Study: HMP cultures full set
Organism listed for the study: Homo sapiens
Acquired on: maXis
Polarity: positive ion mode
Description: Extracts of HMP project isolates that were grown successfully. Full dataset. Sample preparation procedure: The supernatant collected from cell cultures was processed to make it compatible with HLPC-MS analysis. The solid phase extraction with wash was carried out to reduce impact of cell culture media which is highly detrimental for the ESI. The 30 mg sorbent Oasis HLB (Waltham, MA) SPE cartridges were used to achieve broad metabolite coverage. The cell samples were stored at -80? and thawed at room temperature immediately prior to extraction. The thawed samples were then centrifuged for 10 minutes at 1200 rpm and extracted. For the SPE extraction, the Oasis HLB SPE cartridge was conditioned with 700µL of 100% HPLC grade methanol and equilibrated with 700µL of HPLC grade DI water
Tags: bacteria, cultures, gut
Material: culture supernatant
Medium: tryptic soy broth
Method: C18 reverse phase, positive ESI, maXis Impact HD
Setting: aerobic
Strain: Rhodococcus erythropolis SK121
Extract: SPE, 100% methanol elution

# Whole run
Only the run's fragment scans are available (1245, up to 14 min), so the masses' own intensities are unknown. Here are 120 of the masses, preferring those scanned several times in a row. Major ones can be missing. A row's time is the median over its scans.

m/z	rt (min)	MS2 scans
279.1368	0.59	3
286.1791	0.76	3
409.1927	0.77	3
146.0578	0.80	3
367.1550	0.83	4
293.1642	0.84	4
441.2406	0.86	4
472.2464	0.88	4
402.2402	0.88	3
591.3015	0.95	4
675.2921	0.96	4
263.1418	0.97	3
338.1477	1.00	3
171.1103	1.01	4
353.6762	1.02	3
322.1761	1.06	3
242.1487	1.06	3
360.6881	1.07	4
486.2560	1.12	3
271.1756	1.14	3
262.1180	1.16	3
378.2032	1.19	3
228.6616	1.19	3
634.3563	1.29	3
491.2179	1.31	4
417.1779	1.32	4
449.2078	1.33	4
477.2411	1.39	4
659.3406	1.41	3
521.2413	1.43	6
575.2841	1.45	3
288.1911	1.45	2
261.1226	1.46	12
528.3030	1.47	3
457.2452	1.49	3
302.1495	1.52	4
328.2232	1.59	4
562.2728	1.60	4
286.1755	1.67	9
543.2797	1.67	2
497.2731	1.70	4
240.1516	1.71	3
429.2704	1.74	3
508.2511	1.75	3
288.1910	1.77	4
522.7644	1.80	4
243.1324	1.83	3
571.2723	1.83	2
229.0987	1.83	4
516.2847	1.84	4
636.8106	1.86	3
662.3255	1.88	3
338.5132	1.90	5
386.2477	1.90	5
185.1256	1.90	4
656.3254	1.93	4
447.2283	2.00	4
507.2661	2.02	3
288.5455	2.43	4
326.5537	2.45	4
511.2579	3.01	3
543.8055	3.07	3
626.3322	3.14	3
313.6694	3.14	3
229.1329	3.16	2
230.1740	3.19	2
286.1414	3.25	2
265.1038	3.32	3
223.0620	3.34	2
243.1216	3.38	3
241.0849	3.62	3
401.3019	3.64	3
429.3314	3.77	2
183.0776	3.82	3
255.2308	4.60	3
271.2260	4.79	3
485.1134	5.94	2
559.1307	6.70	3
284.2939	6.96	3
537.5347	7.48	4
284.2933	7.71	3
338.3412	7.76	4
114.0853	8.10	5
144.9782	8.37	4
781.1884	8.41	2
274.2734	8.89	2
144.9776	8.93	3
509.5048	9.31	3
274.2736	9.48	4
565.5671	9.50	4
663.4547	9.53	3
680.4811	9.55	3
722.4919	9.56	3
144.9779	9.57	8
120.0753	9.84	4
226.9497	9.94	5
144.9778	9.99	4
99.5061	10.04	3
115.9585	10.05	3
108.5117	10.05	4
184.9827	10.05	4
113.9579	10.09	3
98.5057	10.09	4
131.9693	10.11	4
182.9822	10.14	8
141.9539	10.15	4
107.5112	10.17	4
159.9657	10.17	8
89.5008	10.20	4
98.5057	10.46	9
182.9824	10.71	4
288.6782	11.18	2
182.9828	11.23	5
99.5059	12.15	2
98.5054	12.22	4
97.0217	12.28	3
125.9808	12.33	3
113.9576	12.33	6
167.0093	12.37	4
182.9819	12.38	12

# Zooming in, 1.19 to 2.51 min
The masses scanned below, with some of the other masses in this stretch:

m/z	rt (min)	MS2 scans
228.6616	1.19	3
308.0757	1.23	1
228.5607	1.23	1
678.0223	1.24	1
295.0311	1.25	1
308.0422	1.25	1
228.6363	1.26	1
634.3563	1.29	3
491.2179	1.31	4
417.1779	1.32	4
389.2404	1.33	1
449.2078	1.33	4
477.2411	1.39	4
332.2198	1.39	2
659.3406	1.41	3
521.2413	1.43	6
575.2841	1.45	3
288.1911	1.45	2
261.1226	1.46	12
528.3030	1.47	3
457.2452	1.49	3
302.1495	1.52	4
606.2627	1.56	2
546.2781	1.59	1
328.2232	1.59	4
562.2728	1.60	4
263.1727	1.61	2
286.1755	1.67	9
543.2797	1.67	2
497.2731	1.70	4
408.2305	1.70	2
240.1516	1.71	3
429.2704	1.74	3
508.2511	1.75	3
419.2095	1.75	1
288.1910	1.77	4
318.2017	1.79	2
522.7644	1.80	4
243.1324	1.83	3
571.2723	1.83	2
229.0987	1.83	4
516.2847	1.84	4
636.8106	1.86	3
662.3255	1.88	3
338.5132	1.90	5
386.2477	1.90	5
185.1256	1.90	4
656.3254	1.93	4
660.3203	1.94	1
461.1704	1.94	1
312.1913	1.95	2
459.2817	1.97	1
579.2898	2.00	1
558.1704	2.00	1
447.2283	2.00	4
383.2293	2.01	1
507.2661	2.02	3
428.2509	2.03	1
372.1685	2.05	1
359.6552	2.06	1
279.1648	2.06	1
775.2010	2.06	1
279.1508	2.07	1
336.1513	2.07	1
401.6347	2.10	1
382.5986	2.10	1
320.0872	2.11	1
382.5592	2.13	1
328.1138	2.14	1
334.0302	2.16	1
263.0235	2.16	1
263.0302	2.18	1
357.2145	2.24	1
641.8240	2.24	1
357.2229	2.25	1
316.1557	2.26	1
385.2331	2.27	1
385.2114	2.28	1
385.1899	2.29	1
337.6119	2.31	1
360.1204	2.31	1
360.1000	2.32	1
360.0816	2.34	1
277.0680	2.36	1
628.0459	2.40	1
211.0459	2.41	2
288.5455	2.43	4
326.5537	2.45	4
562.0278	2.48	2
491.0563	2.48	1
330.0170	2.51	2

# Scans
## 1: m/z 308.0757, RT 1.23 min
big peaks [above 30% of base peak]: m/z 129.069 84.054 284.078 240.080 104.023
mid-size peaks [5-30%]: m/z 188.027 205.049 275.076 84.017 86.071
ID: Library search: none. No formula scored well. Low-mass fragments fit 84.054 C3H6N3+.

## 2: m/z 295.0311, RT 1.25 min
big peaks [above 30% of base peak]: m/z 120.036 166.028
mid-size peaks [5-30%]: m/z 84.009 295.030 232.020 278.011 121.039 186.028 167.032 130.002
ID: Tentative composition C10H7N4O7+.

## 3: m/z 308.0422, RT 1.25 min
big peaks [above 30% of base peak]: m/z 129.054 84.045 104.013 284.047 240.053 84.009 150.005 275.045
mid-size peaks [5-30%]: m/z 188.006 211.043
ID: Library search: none. No formula scored well. Low-mass fragments fit 84.045 C4H6NO+.

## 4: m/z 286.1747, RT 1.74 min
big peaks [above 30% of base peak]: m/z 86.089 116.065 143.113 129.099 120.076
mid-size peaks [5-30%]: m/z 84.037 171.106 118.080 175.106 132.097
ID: Tentative composition C13H24N3O4+. A better scan would help confirm this. Some main peaks are unassigned, so the spectrum may be mixed.

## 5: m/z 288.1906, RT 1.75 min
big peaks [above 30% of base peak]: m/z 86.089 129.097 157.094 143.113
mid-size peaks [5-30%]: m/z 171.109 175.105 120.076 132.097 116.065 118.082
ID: Tentative composition C13H26N3O4+. A better scan would help confirm this. Some main peaks are unassigned, so the spectrum may be mixed.

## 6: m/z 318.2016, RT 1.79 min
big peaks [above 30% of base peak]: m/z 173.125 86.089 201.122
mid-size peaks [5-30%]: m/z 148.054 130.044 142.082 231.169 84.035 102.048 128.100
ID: Tentative composition C14H28N3O5+. A better scan would help confirm this. Some main peaks are unassigned, so the spectrum may be mixed.

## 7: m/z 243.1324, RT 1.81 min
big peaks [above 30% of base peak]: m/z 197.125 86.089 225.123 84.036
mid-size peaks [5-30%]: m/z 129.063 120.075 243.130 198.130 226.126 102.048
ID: The ion is C11H19N2O4+. A better scan would help confirm this.

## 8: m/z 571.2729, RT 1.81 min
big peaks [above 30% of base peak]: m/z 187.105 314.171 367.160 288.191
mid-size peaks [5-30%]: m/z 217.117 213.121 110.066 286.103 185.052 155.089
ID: C24H39N6O10+; most likely C24H38N6O10 as [M+H]+. No structure assigned. A better scan would help confirm this. Estimated probability 0.76.
Assigned peaks: m/z 288.191 C13H26N3O4+; m/z 286.103 C11H16N3O6+; m/z 217.117 C9H17N2O4+; m/z 213.121 C8H15N5O2+•

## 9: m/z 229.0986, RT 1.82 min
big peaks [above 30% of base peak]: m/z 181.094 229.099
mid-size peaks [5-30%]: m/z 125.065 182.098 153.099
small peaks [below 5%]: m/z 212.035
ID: Tentative composition C10H17N2O2S+. This spectrum alone may not be enough to confirm it.

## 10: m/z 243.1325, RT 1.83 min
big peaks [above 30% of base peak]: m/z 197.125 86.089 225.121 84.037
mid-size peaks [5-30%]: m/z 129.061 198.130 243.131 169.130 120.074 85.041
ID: The ion is C11H19N2O4+. A better scan would help confirm this.

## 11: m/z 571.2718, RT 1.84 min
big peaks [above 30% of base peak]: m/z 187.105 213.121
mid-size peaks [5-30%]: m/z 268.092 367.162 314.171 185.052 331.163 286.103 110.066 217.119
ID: C24H39N6O10+; most likely C24H38N6O10 as [M+H]+. No structure assigned. A better scan would help confirm this. Estimated probability 0.78.
Assigned peaks: m/z 331.163 C18H23N2O4+; m/z 286.103 C11H16N3O6+; m/z 268.092 C11H14N3O5+

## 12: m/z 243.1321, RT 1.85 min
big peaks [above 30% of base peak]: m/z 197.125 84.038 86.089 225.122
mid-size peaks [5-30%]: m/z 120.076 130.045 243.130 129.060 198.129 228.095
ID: The ion is C11H19N2O4+. A better scan would help confirm this. Some main peaks are unassigned, so the spectrum may be mixed.

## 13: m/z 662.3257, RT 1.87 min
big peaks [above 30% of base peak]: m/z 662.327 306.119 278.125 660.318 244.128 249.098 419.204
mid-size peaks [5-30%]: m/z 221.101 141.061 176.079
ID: C27H46N7O12+; most likely C27H45N7O12 as [M+H]+. No structure assigned. The selected precursor is its M+2 isotope peak. Estimated probability 0.78.

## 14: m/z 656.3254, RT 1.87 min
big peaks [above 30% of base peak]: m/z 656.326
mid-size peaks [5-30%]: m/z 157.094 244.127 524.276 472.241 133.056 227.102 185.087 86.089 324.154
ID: Tentative composition C28H46N7O11+. A better scan would help confirm this. Estimated probability 0.71.
Ranked candidates for C28H45N7O11 [M+H]+: CCC(C)C(NC(=O)C(CCC(=O)O)NC(=O)C1CCCN1C(=O)C1CCCN1C(=O)C(N)CO)C(=O)NC(CC(N)=O)C(=O)O, p=0.11; something else, p=0.89
Assigned peaks: m/z 656.326 C28H46N7O11+ (precursor); m/z 244.127 C10H18N3O4+

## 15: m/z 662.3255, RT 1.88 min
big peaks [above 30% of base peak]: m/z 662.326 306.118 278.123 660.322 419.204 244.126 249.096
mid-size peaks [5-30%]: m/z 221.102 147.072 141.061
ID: C27H46N7O12+; most likely C27H45N7O12 as [M+H]+. No structure assigned. The selected precursor is its M+2 isotope peak. Estimated probability 0.78.

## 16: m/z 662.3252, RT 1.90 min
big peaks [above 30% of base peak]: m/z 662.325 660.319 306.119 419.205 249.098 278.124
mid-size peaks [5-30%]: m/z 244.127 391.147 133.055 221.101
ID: C27H46N7O12+; most likely C27H45N7O12 as [M+H]+. No structure assigned. The selected precursor is its M+2 isotope peak. Estimated probability 0.78.

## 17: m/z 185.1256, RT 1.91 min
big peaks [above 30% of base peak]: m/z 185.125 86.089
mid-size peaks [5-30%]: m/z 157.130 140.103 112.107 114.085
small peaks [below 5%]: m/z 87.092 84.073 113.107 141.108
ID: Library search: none. No formula scored well. Losses from the precursor: CO to 157.130, CH3NO to 140.103.

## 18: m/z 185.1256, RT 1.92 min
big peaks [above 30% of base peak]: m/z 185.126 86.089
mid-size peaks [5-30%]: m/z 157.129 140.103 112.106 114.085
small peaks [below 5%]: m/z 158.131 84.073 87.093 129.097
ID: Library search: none. No formula scored well. Losses from the precursor: CO to 157.129, CH3NO to 140.103.

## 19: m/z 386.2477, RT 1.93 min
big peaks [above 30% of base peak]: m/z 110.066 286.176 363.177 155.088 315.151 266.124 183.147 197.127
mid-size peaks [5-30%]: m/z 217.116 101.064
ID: Tentative composition C18H33N4O5+. The selected precursor is its M+1 isotope peak.

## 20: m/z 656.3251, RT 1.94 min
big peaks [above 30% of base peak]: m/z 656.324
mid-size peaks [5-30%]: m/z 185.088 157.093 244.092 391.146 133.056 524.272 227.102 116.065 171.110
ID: Tentative composition C28H46N7O11+. A better scan would help confirm this. Estimated probability 0.73.
Ranked candidates for C28H45N7O11 [M+H]+: CCC(C)C(NC(=O)C(CCC(=O)O)NC(=O)C1CCCN1C(=O)C1CCCN1C(=O)C(N)CO)C(=O)NC(CC(N)=O)C(=O)O, p=0.11; something else, p=0.89
Assigned peaks: m/z 656.324 C28H46N7O11+ (precursor); m/z 524.272 C24H38N5O8+

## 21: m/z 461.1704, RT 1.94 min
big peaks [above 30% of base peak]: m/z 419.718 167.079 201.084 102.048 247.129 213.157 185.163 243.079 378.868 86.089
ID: C18H29N4O8S+; most likely C18H28N4O8S as [M+H]+. No structure assigned. A better scan would help confirm this. Estimated probability 0.76.
Ranked candidates for C18H28N4O8S [M+H]+: CSCCC(NC(=O)C1CCC(=O)N1)C(=O)NC(CCC(=O)O)C(=O)NC(C)C(=O)O (in silico), p=0.15; something else, p=0.85
Assigned peaks: m/z 247.129 C10H19N2O5+; m/z 185.163 C10H21N2O+

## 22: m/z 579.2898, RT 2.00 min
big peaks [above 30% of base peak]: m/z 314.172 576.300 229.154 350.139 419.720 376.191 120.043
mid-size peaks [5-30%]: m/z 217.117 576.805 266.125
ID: C25H39N8O8+; most likely C25H38N8O8 as [M+H]+. No structure assigned. Estimated probability 0.74.
Assigned peaks: m/z 350.139 C10H20N7O7+; m/z 266.125 C11H16N5O3+; m/z 229.154 C11H21N2O3+; m/z 217.117 C9H17N2O4+

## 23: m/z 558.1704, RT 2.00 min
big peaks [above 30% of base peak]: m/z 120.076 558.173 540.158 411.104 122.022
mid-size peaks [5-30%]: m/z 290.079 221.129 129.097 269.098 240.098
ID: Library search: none. Formula candidates: C26H28N3O11+, score 0.60; C24H27F3N3O9+, score 0.19; C30H28N3O6S+, score 0.13. The first would be C26H27N3O11 as [M+H]+. Assuming C26H28N3O11+: fragment formulas: 540.158 C26H26N3O10+, 290.079 C18H12NO3+, 269.098 C8H17N2O8+, 240.098 C10H14N3O4+, 221.129 C12H17N2O2+, 120.076 C3H10N3O2+. Losses from the precursor: H2O to 540.158.

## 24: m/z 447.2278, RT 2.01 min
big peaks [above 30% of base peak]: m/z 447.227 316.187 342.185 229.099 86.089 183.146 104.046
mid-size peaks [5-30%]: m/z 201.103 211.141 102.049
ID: Tentative composition C19H35N4O6S+. Estimated probability 0.59.
Assigned peaks: m/z 447.227 C19H35N4O6S+ (precursor); m/z 342.185 C16H28N3O3S+; m/z 316.187 C14H26N3O5+; m/z 229.099 C10H17N2O2S+; m/z 211.141 C6H19N4O4+; m/z 201.103 C12H13N2O+

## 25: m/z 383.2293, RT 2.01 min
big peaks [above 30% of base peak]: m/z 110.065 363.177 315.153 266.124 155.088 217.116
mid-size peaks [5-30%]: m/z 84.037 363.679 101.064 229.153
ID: Tentative composition C18H31N4O5+. A better scan would help confirm this. Some main peaks are unassigned, so the spectrum may be mixed.

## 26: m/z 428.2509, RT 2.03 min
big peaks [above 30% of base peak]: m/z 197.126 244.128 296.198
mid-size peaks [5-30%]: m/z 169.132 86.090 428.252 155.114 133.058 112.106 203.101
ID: C19H34N5O6+; most likely C19H33N5O6 as [M+H]+. No structure assigned. Estimated probability 0.78.
Assigned peaks: m/z 428.252 C19H34N5O6+ (precursor); m/z 244.128 C10H18N3O4+; m/z 203.101 C8H15N2O4+; m/z 197.126 C8H15N5O+•

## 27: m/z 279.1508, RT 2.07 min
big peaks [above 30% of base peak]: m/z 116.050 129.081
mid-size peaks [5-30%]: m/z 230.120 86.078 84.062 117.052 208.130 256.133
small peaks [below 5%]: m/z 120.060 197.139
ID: Tentative composition C18H19N2O+. A better scan would help confirm this. Some main peaks are unassigned, so the spectrum may be mixed.

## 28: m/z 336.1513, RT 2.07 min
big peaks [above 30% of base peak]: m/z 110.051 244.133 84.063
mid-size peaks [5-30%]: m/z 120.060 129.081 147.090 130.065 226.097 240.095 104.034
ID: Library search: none. No formula scored well. Low-mass fragments fit 130.065 C9H8N+, 104.034 C3H6NO3+.

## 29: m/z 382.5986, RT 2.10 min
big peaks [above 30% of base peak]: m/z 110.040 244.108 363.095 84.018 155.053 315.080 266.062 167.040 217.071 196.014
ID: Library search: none. No formula scored well.

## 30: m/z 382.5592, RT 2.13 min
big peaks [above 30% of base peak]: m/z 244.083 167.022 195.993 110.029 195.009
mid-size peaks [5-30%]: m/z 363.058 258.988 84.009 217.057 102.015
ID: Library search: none. No formula scored well. Low-mass fragments fit 84.009 C3H2NO2+.

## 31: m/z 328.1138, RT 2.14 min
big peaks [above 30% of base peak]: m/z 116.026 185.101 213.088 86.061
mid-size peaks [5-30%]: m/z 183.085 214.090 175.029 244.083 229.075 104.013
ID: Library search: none. No formula scored well. Low-mass fragments fit 86.061 C4H8NO+.

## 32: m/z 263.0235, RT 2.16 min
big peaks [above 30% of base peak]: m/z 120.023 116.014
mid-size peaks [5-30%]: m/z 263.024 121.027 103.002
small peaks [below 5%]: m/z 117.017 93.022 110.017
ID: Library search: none. Formula candidates: C10H7N4O3S+, score 0.44.

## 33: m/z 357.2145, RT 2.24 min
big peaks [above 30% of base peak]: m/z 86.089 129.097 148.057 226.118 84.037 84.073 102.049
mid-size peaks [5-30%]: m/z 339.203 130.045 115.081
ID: Tentative composition C16H29N4O5+. A better scan would help confirm this. Some main peaks are unassigned, so the spectrum may be mixed.

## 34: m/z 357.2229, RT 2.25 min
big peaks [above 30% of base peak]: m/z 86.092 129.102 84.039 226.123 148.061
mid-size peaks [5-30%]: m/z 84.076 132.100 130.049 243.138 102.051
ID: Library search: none. No formula scored well. Low-mass fragments fit 130.049 C5H8NO3+.

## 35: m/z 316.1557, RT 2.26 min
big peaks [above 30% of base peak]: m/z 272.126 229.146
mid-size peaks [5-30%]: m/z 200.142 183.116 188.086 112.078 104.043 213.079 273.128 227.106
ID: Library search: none. Formula candidates: C18H22NO4+, score 0.74. The first would be C18H21NO4 as [M+H]+. Assuming C18H22NO4+: assigned product ions: 272.126 C16H18NO3+, 227.106 C15H15O2+, 200.142 C14H18N+, 183.116 C14H15+.

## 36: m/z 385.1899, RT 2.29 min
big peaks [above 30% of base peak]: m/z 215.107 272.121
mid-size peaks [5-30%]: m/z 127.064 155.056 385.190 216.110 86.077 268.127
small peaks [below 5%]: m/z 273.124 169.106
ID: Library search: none. Formula candidates: C17H29N4O4S+, score 0.11.

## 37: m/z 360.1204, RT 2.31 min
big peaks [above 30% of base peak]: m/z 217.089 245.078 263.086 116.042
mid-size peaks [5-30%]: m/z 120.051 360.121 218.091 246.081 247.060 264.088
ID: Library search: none. Formula candidates: C15H20F2N3O3S+, score 0.46.

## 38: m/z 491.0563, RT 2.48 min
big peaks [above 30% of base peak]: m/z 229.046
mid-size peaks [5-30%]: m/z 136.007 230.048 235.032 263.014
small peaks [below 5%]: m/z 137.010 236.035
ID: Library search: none. Formula candidates: C12H21N4O13P2+, score 0.24.

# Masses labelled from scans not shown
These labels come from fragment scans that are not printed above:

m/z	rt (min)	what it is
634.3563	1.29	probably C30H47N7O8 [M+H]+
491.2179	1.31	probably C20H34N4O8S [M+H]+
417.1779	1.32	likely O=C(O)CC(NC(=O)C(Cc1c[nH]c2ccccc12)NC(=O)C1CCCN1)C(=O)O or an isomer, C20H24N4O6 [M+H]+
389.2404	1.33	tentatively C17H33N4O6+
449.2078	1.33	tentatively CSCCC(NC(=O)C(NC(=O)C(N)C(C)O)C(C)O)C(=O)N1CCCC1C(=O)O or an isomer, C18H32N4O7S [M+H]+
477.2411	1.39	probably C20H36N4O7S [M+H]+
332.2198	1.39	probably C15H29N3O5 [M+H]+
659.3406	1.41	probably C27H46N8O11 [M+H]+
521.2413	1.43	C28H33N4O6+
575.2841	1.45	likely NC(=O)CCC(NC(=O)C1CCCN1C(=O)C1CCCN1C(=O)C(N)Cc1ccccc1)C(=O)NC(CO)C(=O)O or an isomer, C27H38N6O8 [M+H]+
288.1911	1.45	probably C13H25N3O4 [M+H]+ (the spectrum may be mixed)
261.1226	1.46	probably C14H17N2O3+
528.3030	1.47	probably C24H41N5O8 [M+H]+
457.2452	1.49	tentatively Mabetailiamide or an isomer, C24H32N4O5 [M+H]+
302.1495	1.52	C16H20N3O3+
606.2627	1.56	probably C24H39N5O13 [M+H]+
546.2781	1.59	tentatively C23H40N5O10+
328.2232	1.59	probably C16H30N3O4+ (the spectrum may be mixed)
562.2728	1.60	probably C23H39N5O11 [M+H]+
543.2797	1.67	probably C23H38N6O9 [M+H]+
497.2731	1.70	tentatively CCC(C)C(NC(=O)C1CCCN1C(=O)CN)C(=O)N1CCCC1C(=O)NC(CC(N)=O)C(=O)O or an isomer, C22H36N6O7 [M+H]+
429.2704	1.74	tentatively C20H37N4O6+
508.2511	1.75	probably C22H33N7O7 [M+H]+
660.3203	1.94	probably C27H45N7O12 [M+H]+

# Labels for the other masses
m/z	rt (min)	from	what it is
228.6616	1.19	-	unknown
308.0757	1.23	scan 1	unknown
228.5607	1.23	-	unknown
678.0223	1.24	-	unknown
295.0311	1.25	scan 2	tentatively C10H7N4O7+
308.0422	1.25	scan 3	unknown
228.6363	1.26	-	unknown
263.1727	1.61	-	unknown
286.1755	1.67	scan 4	tentatively C13H24N3O4+ (the spectrum may be mixed)
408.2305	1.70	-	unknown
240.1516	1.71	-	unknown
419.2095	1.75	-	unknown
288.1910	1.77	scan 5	tentatively C13H26N3O4+ (the spectrum may be mixed)
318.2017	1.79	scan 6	tentatively C14H28N3O5+ (the spectrum may be mixed)
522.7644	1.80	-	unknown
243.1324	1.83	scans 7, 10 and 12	probably C11H19N2O4+
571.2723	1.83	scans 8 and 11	probably C24H38N6O10 [M+H]+
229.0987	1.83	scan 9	tentatively C10H17N2O2S+
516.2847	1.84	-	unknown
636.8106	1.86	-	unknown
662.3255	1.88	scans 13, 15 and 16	perhaps an isotope peak of C27H46N7O12+
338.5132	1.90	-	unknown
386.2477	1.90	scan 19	perhaps an isotope peak of C18H33N4O5+
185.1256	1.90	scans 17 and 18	unknown
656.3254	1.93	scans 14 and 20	tentatively C28H46N7O11+
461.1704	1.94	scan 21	probably C18H28N4O8S [M+H]+
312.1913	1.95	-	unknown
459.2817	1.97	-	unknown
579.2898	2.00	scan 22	probably C25H38N8O8 [M+H]+
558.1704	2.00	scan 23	unknown
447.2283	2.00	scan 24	tentatively C19H35N4O6S+
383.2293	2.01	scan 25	tentatively C18H31N4O5+ (the spectrum may be mixed)
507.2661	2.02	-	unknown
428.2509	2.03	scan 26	probably C19H33N5O6 [M+H]+
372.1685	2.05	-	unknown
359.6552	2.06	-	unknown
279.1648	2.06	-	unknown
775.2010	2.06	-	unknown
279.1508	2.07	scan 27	tentatively C18H19N2O+ (the spectrum may be mixed)
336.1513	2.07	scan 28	unknown
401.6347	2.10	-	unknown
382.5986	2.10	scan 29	unknown
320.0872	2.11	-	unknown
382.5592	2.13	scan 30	unknown
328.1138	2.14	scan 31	unknown
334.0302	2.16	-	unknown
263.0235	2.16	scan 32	unknown
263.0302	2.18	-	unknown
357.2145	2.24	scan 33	tentatively C16H29N4O5+ (the spectrum may be mixed)
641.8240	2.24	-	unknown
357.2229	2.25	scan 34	unknown
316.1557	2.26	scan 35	unknown
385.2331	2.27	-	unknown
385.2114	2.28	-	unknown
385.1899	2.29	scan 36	unknown
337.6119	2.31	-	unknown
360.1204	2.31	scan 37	unknown
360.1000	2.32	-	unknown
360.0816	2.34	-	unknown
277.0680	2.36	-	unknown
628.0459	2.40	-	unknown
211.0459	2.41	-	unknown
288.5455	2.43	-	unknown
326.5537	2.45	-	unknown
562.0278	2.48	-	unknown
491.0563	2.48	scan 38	unknown
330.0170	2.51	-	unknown